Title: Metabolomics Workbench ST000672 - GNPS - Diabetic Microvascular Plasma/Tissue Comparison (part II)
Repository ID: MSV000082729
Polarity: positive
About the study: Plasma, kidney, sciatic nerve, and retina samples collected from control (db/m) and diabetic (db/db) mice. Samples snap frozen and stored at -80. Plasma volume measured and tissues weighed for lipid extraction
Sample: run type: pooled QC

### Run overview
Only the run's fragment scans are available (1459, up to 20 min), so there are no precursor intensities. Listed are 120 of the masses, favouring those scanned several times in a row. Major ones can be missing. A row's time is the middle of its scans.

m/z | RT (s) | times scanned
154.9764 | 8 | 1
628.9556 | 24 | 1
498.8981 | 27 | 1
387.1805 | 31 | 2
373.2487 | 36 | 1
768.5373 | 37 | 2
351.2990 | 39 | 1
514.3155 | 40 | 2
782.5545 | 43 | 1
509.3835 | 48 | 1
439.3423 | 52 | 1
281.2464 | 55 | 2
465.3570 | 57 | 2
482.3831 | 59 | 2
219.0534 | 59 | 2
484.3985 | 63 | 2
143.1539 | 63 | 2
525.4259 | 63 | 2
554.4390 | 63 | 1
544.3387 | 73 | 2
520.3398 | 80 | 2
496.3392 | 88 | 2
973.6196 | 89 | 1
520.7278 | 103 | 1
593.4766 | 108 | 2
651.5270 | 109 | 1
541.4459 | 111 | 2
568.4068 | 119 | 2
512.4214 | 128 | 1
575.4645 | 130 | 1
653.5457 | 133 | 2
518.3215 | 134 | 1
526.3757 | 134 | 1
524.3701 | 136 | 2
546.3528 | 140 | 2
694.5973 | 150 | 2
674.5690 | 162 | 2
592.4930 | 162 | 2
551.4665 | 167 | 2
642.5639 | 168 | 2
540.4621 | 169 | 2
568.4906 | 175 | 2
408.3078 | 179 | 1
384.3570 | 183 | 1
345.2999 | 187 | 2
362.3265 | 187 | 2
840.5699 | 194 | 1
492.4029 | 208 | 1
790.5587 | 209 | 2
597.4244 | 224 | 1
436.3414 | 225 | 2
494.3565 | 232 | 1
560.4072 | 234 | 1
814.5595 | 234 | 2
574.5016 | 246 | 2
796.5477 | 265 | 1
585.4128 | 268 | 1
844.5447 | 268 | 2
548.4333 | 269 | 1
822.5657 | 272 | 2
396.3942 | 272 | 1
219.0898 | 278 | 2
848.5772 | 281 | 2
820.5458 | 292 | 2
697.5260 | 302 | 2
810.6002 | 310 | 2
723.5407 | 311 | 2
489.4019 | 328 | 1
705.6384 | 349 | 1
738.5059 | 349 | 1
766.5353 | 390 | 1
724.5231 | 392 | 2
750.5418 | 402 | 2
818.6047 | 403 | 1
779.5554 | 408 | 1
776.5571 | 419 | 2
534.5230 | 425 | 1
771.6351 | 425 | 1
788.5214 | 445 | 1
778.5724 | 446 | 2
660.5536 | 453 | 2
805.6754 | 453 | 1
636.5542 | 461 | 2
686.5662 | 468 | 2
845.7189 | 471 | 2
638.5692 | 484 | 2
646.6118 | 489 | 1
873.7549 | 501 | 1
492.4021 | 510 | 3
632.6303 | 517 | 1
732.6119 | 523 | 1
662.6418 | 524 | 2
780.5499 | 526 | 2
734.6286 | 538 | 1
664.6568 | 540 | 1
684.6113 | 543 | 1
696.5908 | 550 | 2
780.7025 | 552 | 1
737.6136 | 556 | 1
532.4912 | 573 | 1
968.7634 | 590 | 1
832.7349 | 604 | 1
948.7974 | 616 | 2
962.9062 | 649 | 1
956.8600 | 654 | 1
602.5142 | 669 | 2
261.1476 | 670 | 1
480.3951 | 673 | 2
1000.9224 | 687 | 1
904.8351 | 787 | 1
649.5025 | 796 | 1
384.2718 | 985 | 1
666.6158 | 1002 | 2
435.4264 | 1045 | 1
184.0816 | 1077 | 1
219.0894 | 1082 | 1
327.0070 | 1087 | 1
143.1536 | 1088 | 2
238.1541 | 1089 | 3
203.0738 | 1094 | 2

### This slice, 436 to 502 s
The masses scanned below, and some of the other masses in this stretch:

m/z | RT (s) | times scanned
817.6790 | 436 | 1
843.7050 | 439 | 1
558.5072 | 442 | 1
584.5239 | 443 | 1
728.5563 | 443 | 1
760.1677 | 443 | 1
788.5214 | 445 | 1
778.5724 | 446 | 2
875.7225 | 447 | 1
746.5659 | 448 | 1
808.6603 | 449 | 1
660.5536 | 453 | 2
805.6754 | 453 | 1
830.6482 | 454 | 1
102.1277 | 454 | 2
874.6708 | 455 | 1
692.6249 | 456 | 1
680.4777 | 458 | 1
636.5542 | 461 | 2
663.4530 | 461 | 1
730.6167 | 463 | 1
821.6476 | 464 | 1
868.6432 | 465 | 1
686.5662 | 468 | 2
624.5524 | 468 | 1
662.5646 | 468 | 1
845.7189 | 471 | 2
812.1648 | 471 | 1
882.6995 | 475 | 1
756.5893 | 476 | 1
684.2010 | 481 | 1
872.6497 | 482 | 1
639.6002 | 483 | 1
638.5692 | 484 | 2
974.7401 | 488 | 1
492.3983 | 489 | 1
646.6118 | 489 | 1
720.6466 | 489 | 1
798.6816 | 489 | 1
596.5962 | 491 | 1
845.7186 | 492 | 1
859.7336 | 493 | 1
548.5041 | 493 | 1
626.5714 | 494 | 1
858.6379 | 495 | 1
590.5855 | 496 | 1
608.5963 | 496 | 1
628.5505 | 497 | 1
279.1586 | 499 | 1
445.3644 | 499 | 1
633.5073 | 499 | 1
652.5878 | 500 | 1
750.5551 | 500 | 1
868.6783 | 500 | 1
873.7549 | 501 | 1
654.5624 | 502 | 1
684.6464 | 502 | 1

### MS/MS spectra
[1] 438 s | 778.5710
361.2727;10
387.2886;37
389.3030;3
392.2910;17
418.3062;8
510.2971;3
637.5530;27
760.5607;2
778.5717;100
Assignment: A weak lead: PE O-40:6, C45H80NO7P, [M+H]+.
Assigned peaks:
361.2727 C23H37O3+
387.2886 C25H39O3+
392.2910 C20H43NO4P+
418.3062 C22H45NO4P+
510.2971 C27H45NO6P+
760.5607 C45H79NO6P+ loss of H2O
778.5717 precursor

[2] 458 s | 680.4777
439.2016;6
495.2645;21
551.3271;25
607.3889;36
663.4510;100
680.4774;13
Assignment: Likely Tris(2,4-di-tert-butylphenyl)phosphate, CC(C)(C)c1ccc(OP(=O)(Oc2ccc(C(C)(C)C)cc2C(C)(C)C)Oc2ccc(C(C)(C)C)cc2C(C)(C)C)c(C(C)(C)C)c1 or a close isomer (C42H63O4P, [M+NH4]+).
Assigned peaks:
439.2016 C26H32O4P+
495.2645 C30H40O4P+
551.3271 C34H48O4P+
607.3889 C38H56O4P+ loss of C4H11N
663.4510 C42H64O4P+ loss of NH3
680.4774 precursor
Chance of each structure for C42H63O4P [M+NH4]+:
Tris(2,4-di-tert-butylphenyl)phosphate, CC(C)(C)c1ccc(OP(=O)(Oc2ccc(C(C)(C)C)cc2C(C)(C)C)Oc2ccc(C(C)(C)C)cc2C(C)(C)C)c(C(C)(C)C)c1, p=0.36
tris(3,5-ditert-butylphenyl) phosphate, CC(C)(C)c1cc(OP(=O)(Oc2cc(C(C)(C)C)cc(C(C)(C)C)c2)Oc2cc(C(C)(C)C)cc(C(C)(C)C)c2)cc(C(C)(C)C)c1, p=0.04
other, p=0.60

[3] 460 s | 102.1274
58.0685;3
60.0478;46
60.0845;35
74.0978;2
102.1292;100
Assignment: Tentative composition C6H16N+.

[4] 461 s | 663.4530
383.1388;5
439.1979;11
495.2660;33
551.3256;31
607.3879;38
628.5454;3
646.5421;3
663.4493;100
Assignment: Comes out with scan 2, and together they fit one molecule, C42H63O4P, as [M+NH4]+ there and [M+H]+ here. C42H63O4P, seen as [M+H]+. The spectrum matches Tris(2,4-di-tert-butylphenyl)phosphate, CC(C)(C)c1ccc(OP(=O)(Oc2ccc(C(C)(C)C)cc2C(C)(C)C)Oc2ccc(C(C)(C)C)cc2C(C)(C)C)c(C(C)(C)C)c1 (MSI level 2).
Assigned peaks:
495.2660 C30H40O4P+
663.4493 precursor

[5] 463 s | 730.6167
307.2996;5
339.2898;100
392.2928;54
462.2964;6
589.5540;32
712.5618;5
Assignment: Tentative formulas, best first: C42H84NO8+, score 0.82. If right, neutral C42H83NO8, [M+H]+. Under C42H84NO8+: fragment formulas: 589.5540 C39H73O3+, 339.2898 C21H39O3+, 307.2996 C21H39O+.

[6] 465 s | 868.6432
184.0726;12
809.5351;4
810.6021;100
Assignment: Tentative composition C47H91NNaO11+. This ion alone may not settle the call.

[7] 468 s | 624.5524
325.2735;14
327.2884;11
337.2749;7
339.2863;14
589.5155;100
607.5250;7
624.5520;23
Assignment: Ion formula C38H74NO5+; adduct and structure open. This scan alone may not settle the call.

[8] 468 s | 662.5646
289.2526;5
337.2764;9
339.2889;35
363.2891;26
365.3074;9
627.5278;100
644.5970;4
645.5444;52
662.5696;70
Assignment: Ion formula C41H76NO5+; adduct and structure open. Likely class: Glycerolipids.
Assigned peaks:
289.2526 C20H33O+
339.2889 C21H39O3+
363.2891 C23H39O3+
365.3074 C23H41O3+
645.5444 C41H73O5+ loss of NH3
662.5696 precursor

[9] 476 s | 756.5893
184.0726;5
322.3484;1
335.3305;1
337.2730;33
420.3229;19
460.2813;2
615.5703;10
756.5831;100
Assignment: Precursor loses C2H8NO4P to 615.5703. Tentative formulas, best first: C43H83NO7P+, score 0.75. If right, neutral C43H82NO7P, [M+H]+. Under C43H83NO7P+: fragment formulas: 615.5703 C41H75O3+, 460.2813 C23H43NO6P+, 420.3229 C22H47NO4P+, 337.2730 C21H37O3+, 335.3305 C23H43O+, 322.3484 C22H44N+, 184.0726 C5H15NO4P+. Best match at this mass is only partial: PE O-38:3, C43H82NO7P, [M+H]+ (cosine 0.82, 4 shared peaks).

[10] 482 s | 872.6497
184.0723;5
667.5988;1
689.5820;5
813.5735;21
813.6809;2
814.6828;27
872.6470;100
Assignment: Ion formula C50H92NNaO7P+; adduct and structure open. Likely class: Glycerophospholipids.
Assigned peaks:
813.5735 C47H83NaO7P+ loss of C3H9N
872.6470 precursor

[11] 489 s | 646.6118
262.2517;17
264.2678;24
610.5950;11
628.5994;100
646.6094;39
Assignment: Ion formula C42H80NO3+; adduct and structure open. This scan alone may not settle the call.

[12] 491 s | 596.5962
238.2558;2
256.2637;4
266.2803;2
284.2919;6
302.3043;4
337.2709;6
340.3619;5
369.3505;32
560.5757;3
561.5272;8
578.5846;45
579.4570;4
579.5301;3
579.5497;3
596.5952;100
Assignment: Tentative composition C38H78NO3+. This ion alone may not settle the call.

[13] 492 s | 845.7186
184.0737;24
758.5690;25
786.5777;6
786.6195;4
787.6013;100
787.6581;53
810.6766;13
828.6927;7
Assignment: Ion formula C48H97N2O9+; adduct and structure open. This scan alone may not settle the call.

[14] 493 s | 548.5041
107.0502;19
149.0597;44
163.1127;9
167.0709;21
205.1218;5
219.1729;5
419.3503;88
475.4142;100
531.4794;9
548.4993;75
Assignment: By mass alone: 163.1127 C11H15O+, 107.0502 C7H7O+.

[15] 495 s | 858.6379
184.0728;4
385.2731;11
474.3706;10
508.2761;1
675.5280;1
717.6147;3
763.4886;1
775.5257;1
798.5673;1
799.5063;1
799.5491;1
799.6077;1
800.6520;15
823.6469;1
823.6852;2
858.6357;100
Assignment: Tentative composition C51H89NO7P+.
Assigned peaks:
184.0728 C5H15NO4P+
474.3706 C26H53NO4P+
858.6357 precursor

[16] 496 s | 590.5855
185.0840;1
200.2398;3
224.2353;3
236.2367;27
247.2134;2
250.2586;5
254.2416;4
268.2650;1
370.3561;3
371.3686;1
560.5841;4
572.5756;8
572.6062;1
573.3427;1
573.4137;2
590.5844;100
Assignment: A weak lead: Cer 39:1;O2, C39H77NO3, [M+H-H2O]+. This ion alone may not settle the call.
Assigned peaks:
236.2367 C16H30N+
268.2650 C17H34NO+
572.5756 C39H74NO+ loss of H2O
590.5844 precursor

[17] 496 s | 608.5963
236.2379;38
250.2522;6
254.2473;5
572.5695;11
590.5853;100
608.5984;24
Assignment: Elutes with scan 16, and together they fit one molecule, C39H77NO3, as [M+H-H2O]+ there and [M+H]+ here. A weak lead: Cer 39:1;O2, C39H77NO3, [M+H]+.
Assigned peaks:
236.2379 C16H30N+
250.2522 C17H32N+
254.2473 C16H32NO+
590.5853 C39H76NO2+ loss of H2O
608.5984 precursor

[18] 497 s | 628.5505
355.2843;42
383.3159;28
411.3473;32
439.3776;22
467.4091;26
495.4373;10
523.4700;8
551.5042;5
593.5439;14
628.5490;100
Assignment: Lipid: TG 34:0 (C37H70O6, [M+NH4]+).
Assigned peaks:
355.2843 C21H39O4+
383.3159 C23H43O4+
411.3473 C25H47O4+
439.3776 C27H51O4+
467.4091 C29H55O4+
523.4700 C33H63O4+
551.5042 C35H67O4+ loss of C2H7NO2
628.5490 precursor

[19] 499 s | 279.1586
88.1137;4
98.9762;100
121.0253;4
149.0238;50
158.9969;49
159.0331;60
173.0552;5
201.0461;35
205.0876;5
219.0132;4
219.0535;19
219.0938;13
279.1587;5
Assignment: Probably not a sample metabolite as such: calcium adduct ion, CaC10H27N2O4+.

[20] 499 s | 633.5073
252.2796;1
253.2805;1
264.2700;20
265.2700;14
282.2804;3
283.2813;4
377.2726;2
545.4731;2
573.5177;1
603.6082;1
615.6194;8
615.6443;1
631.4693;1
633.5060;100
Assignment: Appears at about the same time as scan 18, and together they fit one molecule, C37H70O6, as [M+NH4]+ there and [M+Na]+ here. The ion is then C37H70NaO6+.

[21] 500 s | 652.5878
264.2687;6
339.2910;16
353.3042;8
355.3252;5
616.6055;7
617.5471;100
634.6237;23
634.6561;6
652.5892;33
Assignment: Tentative composition C40H78NO5+. This scan alone may not settle the call.

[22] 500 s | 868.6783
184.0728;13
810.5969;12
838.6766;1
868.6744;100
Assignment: Tentative composition C48H96NNaO8P+.
Assigned peaks:
810.5969 C44H86NNaO8P+ loss of C4H10
868.6744 precursor

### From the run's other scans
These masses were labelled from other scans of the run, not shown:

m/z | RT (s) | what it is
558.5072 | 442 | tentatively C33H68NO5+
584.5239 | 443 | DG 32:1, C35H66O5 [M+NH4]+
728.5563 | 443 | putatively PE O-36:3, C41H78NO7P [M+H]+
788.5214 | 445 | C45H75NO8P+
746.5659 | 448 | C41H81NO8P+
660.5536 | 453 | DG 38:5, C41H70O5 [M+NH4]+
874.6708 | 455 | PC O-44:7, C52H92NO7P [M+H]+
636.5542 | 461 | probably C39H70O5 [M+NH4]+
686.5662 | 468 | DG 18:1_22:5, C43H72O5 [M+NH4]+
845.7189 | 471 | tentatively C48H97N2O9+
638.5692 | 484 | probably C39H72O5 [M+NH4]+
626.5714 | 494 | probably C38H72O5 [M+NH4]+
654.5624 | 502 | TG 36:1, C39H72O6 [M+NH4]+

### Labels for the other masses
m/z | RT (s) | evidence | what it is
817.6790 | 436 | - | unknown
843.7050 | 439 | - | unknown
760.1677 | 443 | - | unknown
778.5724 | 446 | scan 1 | tentatively PE O-40:6, C45H80NO7P [M+H]+
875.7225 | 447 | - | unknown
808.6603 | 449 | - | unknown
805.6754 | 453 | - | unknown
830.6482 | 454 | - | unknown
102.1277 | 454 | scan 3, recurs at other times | tentatively C6H16N+ (perhaps background, or a peak's tail)
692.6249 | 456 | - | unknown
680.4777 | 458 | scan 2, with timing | probably [M+NH4]+ of the molecule that gives 663.4530 (putatively Tris(2,4-di-tert-butylphenyl)phosphate), usually a lab contaminant
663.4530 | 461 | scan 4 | putatively Tris(2,4-di-tert-butylphenyl)phosphate, C42H63O4P [M+H]+, usually a lab contaminant
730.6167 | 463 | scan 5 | unknown
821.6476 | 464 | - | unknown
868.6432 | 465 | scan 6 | tentatively C47H91NNaO11+
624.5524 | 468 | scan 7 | probably C38H74NO5+
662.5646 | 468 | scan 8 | C41H76NO5+
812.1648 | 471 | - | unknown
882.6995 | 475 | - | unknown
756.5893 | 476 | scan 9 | unknown
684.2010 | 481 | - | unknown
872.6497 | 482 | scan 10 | C50H92NNaO7P+
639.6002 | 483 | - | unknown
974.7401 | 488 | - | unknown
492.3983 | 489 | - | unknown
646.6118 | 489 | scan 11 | probably C42H80NO3+
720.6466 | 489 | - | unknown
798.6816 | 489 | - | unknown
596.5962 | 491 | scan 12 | tentatively C38H78NO3+
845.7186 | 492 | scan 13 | probably C48H97N2O9+
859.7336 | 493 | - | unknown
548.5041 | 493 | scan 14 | unknown
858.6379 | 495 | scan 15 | tentatively C51H89NO7P+
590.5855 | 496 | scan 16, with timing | probably [M+H-H2O]+ of the molecule that gives 608.5963 (tentatively Cer 39:1;O2)
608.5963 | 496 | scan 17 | tentatively Cer 39:1;O2, C39H77NO3 [M+H]+
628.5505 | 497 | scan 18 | TG 34:0, C37H70O6 [M+NH4]+
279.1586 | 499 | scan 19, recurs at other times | probably a calcium adduct ion (perhaps background, or a peak's tail)
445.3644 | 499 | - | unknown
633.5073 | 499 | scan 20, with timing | probably [M+Na]+ of the molecule that gives 628.5505 (TG 34:0)
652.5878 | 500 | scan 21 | tentatively C40H78NO5+
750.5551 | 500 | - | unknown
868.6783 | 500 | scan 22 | tentatively C48H96NNaO8P+
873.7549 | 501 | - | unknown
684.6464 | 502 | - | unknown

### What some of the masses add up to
- At 461 s, 2 masses probably come from one molecule, putatively Tris(2,4-di-tert-butylphenyl)phosphate (C42H63O4P), usually a lab contaminant: 663.4530 [M+H]+ and 680.4777 [M+NH4]+.
- At 496 s, 2 masses probably come from one molecule, tentatively Cer 39:1;O2 (C39H77NO3): 608.5963 [M+H]+ and 590.5855 [M+H-H2O]+.
- At 497 s, 2 masses probably come from one molecule, TG 34:0 (C37H70O6): 628.5505 [M+NH4]+ and 633.5073 [M+Na]+.